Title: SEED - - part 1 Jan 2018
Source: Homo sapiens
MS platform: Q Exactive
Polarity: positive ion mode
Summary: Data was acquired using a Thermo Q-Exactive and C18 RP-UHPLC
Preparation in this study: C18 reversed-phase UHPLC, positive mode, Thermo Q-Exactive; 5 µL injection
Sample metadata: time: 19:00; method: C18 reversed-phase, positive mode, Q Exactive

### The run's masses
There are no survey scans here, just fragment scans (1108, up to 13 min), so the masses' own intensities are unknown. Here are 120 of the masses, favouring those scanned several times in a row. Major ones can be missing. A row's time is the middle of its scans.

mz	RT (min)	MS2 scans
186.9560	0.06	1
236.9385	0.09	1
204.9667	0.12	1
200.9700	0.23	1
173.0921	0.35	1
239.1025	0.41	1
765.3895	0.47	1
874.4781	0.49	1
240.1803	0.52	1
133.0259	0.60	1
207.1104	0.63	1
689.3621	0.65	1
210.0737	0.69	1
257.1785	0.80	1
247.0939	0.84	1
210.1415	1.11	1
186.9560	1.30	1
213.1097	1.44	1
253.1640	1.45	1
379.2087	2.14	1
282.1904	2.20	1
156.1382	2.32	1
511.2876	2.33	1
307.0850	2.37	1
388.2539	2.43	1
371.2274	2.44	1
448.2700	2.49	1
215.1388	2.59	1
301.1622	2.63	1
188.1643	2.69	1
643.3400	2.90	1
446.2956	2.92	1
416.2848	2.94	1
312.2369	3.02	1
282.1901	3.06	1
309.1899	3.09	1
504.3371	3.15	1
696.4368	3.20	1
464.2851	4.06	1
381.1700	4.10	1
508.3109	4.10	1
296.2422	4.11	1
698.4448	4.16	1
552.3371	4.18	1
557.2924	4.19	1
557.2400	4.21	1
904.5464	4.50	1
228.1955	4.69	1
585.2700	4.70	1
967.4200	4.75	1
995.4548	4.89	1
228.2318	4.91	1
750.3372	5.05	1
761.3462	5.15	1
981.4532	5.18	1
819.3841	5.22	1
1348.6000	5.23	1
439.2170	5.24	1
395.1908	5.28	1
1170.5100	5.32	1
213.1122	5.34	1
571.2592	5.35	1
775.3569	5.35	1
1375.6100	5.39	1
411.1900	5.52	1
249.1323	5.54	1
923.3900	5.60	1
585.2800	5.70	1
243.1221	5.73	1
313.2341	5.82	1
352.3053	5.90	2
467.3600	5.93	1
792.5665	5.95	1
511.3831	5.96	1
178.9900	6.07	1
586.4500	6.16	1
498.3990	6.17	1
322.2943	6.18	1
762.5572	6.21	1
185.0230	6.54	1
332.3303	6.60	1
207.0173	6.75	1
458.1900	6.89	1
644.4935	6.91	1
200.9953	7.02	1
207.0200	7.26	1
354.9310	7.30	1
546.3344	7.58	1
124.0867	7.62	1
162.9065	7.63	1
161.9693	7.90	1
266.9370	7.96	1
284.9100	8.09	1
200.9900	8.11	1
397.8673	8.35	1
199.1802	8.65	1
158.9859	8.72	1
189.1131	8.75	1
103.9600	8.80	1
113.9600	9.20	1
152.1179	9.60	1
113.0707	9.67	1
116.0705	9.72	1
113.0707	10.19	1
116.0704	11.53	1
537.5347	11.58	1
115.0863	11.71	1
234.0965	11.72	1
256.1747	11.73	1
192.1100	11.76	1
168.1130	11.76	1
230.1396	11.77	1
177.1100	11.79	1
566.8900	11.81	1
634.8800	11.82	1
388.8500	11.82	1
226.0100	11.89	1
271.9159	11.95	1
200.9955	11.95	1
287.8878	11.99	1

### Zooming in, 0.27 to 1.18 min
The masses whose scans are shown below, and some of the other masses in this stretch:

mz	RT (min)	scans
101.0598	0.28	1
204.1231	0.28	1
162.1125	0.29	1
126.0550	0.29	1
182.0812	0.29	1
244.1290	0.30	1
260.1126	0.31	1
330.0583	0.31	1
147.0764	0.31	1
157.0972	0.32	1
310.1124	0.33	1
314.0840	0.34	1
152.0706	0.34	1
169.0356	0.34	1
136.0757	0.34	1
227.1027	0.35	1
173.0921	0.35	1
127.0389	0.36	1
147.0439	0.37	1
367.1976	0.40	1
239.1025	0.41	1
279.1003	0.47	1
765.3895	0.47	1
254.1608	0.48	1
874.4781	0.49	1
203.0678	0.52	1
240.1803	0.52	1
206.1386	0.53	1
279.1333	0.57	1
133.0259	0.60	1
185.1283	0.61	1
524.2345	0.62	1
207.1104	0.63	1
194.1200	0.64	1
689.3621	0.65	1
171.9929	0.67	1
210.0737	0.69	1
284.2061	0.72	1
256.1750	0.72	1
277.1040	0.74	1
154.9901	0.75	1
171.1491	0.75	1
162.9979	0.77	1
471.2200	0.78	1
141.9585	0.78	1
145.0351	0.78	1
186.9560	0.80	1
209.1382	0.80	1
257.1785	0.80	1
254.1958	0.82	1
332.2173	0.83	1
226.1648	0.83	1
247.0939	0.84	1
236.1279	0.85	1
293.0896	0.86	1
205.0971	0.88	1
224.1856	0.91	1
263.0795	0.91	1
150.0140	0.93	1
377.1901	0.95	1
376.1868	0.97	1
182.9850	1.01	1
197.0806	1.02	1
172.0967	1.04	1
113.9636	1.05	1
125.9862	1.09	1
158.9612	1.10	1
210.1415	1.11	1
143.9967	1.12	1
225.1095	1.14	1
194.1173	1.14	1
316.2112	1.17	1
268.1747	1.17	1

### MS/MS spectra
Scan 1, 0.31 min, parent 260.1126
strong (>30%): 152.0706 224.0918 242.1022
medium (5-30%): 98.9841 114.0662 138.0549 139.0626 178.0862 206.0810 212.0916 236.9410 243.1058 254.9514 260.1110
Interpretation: C11H18NO6+; most likely C11H17NO6 as [M+H]+. No structure assigned. Confidence 0.87.
Peak assignments: 260.1110 C11H18NO6+ precursor | 242.1022 C11H16NO5+ | 224.0918 C11H14NO4+ | 212.0916 C10H14NO4+ | 206.0810 C11H12NO3+ | 178.0862 C10H12NO2+ | 152.0706 C8H10NO2+ | 138.0549 C7H8NO2+

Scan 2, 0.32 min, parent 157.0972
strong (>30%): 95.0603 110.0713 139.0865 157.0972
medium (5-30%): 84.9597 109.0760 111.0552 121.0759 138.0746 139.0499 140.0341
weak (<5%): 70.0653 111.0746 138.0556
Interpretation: C7H13N2O2+; most likely C7H12N2O2 as [M+H]+. No structure assigned. Confidence 0.97.
Peak assignments: 157.0972 C7H13N2O2+ precursor | 139.0865 C7H11N2O+ | 121.0759 C7H9N2+ | 111.0552 C5H7N2O+ | 109.0760 C6H9N2+ | 95.0603 C5H7N2+ | 70.0653 C4H8N+

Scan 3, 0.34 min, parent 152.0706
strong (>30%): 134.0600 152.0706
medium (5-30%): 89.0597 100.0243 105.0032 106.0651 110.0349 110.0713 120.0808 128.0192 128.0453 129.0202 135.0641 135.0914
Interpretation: The ion is C8H10NO2+. Confidence 1.00.
Peak assignments: 152.0706 C8H10NO2+ precursor | 134.0600 C8H8NO+ | 106.0651 C7H8N+

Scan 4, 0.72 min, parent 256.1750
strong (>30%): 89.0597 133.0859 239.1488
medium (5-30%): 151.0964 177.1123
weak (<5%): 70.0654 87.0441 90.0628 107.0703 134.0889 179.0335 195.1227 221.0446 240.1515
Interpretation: Likely pentaethylene glycol, OCCOCCOCCOCCOCCO or a close isomer (C10H22O6, [M+NH4]+). Confidence 0.75. Likely class: Organooxygen compounds.
Possible structures for C10H22O6 [M+NH4]+ (probability): pentaethylene glycol, OCCOCCOCCOCCOCCO (46%) | none of these (54%)
Peak assignments: 239.1488 C10H23O6+ | 177.1123 C8H17O4+ | 151.0964 C6H15O4+ | 133.0859 C6H13O3+ | 89.0597 C4H9O2+

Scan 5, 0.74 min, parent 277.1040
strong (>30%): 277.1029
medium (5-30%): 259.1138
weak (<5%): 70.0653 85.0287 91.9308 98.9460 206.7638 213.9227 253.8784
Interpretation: Elutes with scan 4, and together they fit one molecule, C10H22O6, as [M+NH4]+ there and [M+K]+ here. Going by this scan only: Fragments with one fitting formula: 85.0287 C4H5O2+, 70.0653 C4H8N+. Possible markers: 70.0653 (proline immonium).

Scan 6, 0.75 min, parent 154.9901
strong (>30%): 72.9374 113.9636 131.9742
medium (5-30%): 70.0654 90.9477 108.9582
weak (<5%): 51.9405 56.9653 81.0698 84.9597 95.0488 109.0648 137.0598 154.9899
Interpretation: Likely inorganic or metal-containing ion. Confidence 0.80.

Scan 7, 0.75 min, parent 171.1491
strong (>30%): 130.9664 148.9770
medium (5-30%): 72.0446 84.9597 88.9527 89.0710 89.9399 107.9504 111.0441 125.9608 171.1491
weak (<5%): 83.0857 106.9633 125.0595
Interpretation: Ion formula probably C9H19N2O+. Much of the strong signal is not assigned to this ion.

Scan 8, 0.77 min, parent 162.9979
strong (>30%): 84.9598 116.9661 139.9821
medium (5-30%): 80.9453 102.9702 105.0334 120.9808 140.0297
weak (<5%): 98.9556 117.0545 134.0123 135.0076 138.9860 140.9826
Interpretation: Likely inorganic or metal-containing ion. A better scan would help confirm this. Confidence 0.78.

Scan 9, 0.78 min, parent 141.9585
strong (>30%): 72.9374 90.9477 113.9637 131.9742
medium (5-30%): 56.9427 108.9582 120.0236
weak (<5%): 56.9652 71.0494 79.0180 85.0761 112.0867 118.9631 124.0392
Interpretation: Likely inorganic or metal-containing ion. Confidence 0.80.

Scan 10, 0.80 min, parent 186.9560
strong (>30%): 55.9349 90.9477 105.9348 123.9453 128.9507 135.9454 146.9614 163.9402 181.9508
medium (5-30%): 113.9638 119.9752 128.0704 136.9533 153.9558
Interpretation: Likely inorganic or metal-containing ion. Confidence 0.80.

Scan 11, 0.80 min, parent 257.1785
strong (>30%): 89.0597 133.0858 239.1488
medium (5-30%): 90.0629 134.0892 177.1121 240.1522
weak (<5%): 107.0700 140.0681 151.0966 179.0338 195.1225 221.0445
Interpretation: [M+NH4]+ of C10H22O6, probably pentaethylene glycol, OCCOCCOCCOCCOCCO. What was isolated is the M+1 isotope of that ion. Confidence 0.79.

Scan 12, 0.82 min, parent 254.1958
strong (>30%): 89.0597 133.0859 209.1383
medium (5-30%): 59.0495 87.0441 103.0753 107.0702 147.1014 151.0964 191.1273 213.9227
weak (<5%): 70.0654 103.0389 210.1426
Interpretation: C11H28NO5+; most likely C11H24O5 as [M+NH4]+. No structure assigned. Confidence 0.76. Likely class: Organooxygen compounds.
Possible structures for C11H24O5 [M+NH4]+ (probability): 2-[2-[2-(1-ethoxypropan-2-yloxy)ethoxy]ethoxy]ethanol, CCOCC(C)OCCOCCOCCO (15%) | CCOC(C)COCCOCCOCCO (in silico) (7%) | none of these (78%)
Peak assignments: 209.1383 C9H21O5+ | 191.1273 C9H19O4+ | 151.0964 C6H15O4+ | 133.0859 C6H13O3+ | 107.0702 C4H11O3+ | 103.0753 C5H11O2+ | 89.0597 C4H9O2+ | 87.0441 C4H7O2+ | 59.0495 C3H7O+

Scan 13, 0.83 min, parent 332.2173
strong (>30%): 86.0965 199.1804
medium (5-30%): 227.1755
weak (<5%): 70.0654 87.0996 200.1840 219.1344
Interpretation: C15H30N3O5+; most likely C15H29N3O5 as [M+H]+. No structure assigned. Confidence 0.96. Likely class: Polypeptides.
Possible structures for C15H29N3O5 [M+H]+ (probability): Ile-Ile-Ser, CCC(C)C(N)C(=O)NC(C(=O)NC(CO)C(=O)O)C(C)CC (9%) | Ile-Leu-Ser, CCC(C)C(N)C(=O)NC(CC(C)C)C(=O)NC(CO)C(=O)O (8%) | Leu-Ile-Ser, CCC(C)C(NC(=O)C(N)CC(C)C)C(=O)NC(CO)C(=O)O (7%) | Leu-Leu-Ser, CC(C)CC(N)C(=O)NC(CC(C)C)C(=O)NC(CO)C(=O)O (5%) | none of these (71%)
Peak assignments: 227.1755 C12H23N2O2+ | 199.1804 C11H23N2O+ | 86.0965 C5H12N+

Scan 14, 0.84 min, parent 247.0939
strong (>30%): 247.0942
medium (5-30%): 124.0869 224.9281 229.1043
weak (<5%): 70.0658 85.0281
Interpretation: Fragments with one fitting formula: 124.0869 C6H10N3+, 85.0281 C4H5O2+, 70.0658 C4H8N+.

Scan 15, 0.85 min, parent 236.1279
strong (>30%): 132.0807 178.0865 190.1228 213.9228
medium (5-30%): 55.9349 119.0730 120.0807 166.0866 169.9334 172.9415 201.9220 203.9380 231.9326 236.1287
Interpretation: [M+H]+ of C13H17NO3; best candidate, uncertain: 2-(3-oxobutylamino)-3-phenylpropanoic acid, CC(=O)CCNC(Cc1ccccc1)C(=O)O. Confidence 0.63. Likely class: Carboxylic acids and derivatives.
Possible structures for C13H17NO3 [M+H]+ (probability): 2-(3-oxobutylamino)-3-phenylpropanoic acid, CC(=O)CCNC(Cc1ccccc1)C(=O)O (63%) | none of these (37%)
Peak assignments: 236.1287 C13H18NO3+ precursor | 190.1228 C12H16NO+ | 178.0865 C10H12NO2+ | 166.0866 C9H12NO2+ | 132.0807 C9H10N+ | 120.0807 C8H10N+

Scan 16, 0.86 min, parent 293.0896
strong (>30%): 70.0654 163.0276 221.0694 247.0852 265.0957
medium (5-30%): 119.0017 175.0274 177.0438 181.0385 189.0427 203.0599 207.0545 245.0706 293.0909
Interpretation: Mass differences fit CO to 265.0957, CH2O2 to 247.0852. Fragments with one fitting formula: 70.0654 C4H8N+. Possible markers: 70.0654 (proline immonium).

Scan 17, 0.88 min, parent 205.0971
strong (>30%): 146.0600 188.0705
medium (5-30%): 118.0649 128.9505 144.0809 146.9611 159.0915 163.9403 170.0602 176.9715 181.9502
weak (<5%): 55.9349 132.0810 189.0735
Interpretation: [M+H]+ of C11H12N2O2, probably Tryptophan, NC(Cc1c[nH]c2ccccc12)C(=O)O. Confidence 0.82. Likely class: Indoles and derivatives.
Possible structures for C11H12N2O2 [M+H]+ (probability): Tryptophan, NC(Cc1c[nH]c2ccccc12)C(=O)O (82%) | none of these (18%)
Peak assignments: 188.0705 C11H10NO2+ | 170.0602 C11H8NO+ | 159.0915 C10H11N2+ tryptophan immonium | 146.0600 C9H8NO+ | 144.0809 C10H10N+ | 118.0649 C8H8N+ (*c1c[nH]c2ccccc12)

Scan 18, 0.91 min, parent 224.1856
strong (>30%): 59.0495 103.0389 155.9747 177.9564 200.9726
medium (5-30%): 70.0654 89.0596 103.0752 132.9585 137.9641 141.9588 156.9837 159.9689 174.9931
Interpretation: Ion formula probably C10H26NO4+. The call may need more than this one scan. Much of the strong signal is not assigned to this ion.

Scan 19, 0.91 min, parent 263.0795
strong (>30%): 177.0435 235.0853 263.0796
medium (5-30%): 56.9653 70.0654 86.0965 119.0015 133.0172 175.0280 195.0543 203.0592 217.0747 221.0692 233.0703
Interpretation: Likely metal adduct ion. Confidence 0.70.

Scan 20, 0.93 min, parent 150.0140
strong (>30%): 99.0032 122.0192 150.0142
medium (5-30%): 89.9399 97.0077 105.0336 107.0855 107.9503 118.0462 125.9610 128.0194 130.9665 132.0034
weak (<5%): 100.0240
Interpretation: Mass differences fit H2O to 132.0034, CO to 122.0192.

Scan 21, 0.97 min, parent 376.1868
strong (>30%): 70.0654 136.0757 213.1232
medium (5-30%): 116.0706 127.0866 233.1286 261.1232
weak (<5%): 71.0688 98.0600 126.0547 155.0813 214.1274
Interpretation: Likely Tyr-Pro-Pro, NC(Cc1ccc(O)cc1)C(=O)N1CCCC1C(=O)N1CCCC1C(=O)O or a close isomer (C19H25N3O5, [M+H]+). Confidence 0.75. Likely class: Polypeptides.
Peak assignments: 261.1232 C14H17N2O3+ | 233.1286 C13H17N2O2+ | 213.1232 C10H17N2O3+ | 136.0757 C8H10NO+ | 127.0866 C6H11N2O+ | 116.0706 C5H10NO2+ | 70.0654 C4H8N+

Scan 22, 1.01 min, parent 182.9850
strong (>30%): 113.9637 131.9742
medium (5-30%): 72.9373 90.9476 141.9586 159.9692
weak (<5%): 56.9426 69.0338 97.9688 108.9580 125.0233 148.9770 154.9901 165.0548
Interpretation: Likely inorganic or metal-containing ion. Confidence 0.80.

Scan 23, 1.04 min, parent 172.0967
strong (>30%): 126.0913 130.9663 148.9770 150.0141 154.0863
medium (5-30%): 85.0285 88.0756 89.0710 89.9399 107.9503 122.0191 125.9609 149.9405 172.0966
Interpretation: C8H14NO3+; most likely C8H13NO3 as [M+H]+. No structure assigned. Much of the strong signal is not assigned to this ion.

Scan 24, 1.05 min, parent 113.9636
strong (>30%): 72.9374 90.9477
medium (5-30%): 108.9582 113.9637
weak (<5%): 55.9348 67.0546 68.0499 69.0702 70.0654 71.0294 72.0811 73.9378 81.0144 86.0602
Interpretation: Reads as iron adduct ion (FeC2H4NO+). Confidence 0.97.

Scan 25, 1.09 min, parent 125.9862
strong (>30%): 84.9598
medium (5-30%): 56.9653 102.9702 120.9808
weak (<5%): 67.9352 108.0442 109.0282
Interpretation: Reads as calcium adduct ion (CaC3H4NO2+). Confidence 0.65.

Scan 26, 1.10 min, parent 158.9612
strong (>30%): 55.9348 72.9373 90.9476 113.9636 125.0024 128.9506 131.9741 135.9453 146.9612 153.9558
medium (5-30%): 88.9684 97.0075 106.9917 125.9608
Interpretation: Likely inorganic or metal-containing ion. Confidence 0.80.

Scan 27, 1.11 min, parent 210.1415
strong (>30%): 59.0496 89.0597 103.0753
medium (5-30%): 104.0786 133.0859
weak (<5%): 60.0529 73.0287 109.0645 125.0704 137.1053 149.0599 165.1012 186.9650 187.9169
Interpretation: [M+H]+ of C9H20O5, probably COCCOCCOCCOCCO. What was isolated is the M+1 isotope of that ion. Confidence 0.77.

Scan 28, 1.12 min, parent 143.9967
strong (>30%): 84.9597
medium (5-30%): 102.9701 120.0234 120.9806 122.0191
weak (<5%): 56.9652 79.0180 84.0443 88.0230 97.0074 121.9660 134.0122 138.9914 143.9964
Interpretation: Likely inorganic or metal-containing ion. Confidence 0.80.

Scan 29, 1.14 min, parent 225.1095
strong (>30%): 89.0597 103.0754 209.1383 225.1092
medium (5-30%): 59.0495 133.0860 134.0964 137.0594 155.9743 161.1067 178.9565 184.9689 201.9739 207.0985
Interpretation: Ion formula probably C10H18NaO4+. The call may need more than this one scan. Confidence 0.74.
Peak assignments: 225.1092 C10H18NaO4+ precursor | 207.0985 C10H16NaO3+ | 137.0594 C8H9O2+ | 133.0860 C6H13O3+ | 103.0754 C5H11O2+ | 89.0597 C4H9O2+ | 59.0495 C3H7O+

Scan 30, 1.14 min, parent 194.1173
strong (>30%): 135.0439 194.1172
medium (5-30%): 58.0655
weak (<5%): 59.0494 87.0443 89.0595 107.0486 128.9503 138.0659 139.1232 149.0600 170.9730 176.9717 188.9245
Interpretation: [M]+ of C11H16NO2; best candidate, uncertain: (4-carboxyphenyl)methyl-trimethylazanium, C[N+](C)(C)Cc1ccc(C(=O)O)cc1. Confidence 0.54.
Possible structures for C11H16NO2 [M]+ (probability): (4-carboxyphenyl)methyl-trimethylazanium, C[N+](C)(C)Cc1ccc(C(=O)O)cc1 (54%) | (3-carboxyphenyl)methyl-trimethylazanium, C[N+](C)(C)Cc1cccc(C(=O)O)c1 (6%) | none of these (40%)
Peak assignments: 194.1172 C11H16NO2+ precursor | 149.0600 C9H9O2+ | 135.0439 C8H7O2+ | 107.0486 C7H7O+ | 58.0655 C3H8N+

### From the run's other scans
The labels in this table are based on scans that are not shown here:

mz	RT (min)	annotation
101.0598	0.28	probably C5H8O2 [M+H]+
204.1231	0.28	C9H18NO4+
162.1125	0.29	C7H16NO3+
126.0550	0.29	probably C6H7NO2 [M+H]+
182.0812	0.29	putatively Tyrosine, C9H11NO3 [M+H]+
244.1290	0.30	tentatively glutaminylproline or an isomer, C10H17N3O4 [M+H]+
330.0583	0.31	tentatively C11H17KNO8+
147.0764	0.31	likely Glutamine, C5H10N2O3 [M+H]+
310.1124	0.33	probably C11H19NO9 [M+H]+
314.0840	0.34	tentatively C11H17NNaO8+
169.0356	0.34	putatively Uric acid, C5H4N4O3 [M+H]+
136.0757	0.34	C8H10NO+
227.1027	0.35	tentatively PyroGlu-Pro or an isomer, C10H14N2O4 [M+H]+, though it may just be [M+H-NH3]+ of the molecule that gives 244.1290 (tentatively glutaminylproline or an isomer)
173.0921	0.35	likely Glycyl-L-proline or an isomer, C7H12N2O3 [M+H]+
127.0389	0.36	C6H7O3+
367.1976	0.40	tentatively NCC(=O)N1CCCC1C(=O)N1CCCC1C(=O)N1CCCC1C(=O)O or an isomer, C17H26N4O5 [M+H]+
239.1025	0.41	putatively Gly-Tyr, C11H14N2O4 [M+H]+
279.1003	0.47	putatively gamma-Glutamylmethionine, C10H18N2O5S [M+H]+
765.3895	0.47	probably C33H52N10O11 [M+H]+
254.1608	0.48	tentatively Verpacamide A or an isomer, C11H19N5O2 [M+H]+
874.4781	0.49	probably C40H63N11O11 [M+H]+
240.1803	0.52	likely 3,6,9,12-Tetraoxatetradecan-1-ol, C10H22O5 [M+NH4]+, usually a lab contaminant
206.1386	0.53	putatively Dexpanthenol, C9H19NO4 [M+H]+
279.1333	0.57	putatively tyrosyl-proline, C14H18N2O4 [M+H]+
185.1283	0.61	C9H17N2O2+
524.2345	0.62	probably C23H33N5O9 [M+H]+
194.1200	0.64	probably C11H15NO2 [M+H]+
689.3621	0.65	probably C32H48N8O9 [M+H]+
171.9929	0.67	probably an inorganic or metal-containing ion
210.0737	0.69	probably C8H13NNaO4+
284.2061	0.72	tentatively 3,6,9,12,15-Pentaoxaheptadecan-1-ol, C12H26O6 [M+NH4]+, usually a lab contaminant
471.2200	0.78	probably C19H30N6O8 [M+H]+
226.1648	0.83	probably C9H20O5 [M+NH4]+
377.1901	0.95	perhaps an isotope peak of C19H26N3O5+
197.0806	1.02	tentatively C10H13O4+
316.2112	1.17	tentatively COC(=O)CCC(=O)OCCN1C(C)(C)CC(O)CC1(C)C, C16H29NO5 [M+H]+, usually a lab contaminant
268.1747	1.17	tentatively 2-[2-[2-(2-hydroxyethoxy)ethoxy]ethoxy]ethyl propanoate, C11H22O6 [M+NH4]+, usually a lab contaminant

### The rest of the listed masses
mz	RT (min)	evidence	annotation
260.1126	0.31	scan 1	probably C11H17NO6 [M+H]+
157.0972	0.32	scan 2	probably C7H12N2O2 [M+H]+
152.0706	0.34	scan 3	C8H10NO2+
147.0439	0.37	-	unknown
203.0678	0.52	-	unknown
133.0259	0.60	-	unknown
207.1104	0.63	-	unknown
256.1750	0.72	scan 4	likely pentaethylene glycol or an isomer, C10H22O6 [M+NH4]+, usually a lab contaminant
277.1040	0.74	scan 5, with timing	probably [M+K]+ of the molecule that gives 256.1750 (likely pentaethylene glycol or an isomer), usually a lab contaminant
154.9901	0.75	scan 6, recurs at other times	probably an inorganic or metal-containing ion (perhaps background, or a peak's tail)
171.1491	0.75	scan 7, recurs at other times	tentatively C9H19N2O+ (the spectrum may be mixed) (perhaps background, or a peak's tail)
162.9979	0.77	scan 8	probably an inorganic or metal-containing ion
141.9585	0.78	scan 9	probably an inorganic or metal-containing ion
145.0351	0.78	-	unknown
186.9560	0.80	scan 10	probably an inorganic or metal-containing ion
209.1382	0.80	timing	probably [M+H]+ of the molecule that gives 226.1648 (C9H20O5)
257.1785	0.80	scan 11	perhaps an isotope peak of C10H26NO6+
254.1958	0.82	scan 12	probably C11H24O5 [M+NH4]+
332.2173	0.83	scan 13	probably C15H29N3O5 [M+H]+
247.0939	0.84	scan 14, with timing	probably [M+K]+ of the molecule that gives 226.1648 (C9H20O5)
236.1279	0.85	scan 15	tentatively 2-(3-oxobutylamino)-3-phenylpropanoic acid, C13H17NO3 [M+H]+
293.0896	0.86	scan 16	unknown
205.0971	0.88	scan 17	likely Tryptophan, C11H12N2O2 [M+H]+
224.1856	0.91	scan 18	tentatively C10H26NO4+ (the spectrum may be mixed)
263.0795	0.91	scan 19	probably a metal adduct ion
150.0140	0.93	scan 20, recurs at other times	unknown (perhaps background, or a peak's tail)
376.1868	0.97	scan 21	likely Tyr-Pro-Pro or an isomer, C19H25N3O5 [M+H]+
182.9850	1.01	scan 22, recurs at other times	probably an inorganic or metal-containing ion (perhaps background, or a peak's tail)
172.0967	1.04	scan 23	probably C8H13NO3 [M+H]+ (the spectrum may be mixed)
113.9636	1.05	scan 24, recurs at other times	probably an iron adduct ion (perhaps background, or a peak's tail)
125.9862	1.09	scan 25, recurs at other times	probably a calcium adduct ion (perhaps background, or a peak's tail)
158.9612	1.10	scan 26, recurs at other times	probably an inorganic or metal-containing ion (perhaps background, or a peak's tail)
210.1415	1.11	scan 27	perhaps an isotope peak of C9H21O5+
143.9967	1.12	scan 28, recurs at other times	probably an inorganic or metal-containing ion (perhaps background, or a peak's tail)
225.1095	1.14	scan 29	tentatively C10H18NaO4+
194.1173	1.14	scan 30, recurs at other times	tentatively (4-carboxyphenyl)methyl-trimethylazanium, C11H16NO2 [M]+, usually a lab contaminant (perhaps background, or a peak's tail)

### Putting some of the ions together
- At 0.72 min, 2 masses probably come from one molecule, likely pentaethylene glycol or an isomer (C10H22O6), usually a lab contaminant: 256.1750 [M+NH4]+ and 277.1040 [M+K]+.
- At 0.83 min, 3 masses probably come from one molecule, C9H20O5: 226.1648 [M+NH4]+, 209.1382 [M+H]+ and 247.0939 [M+K]+.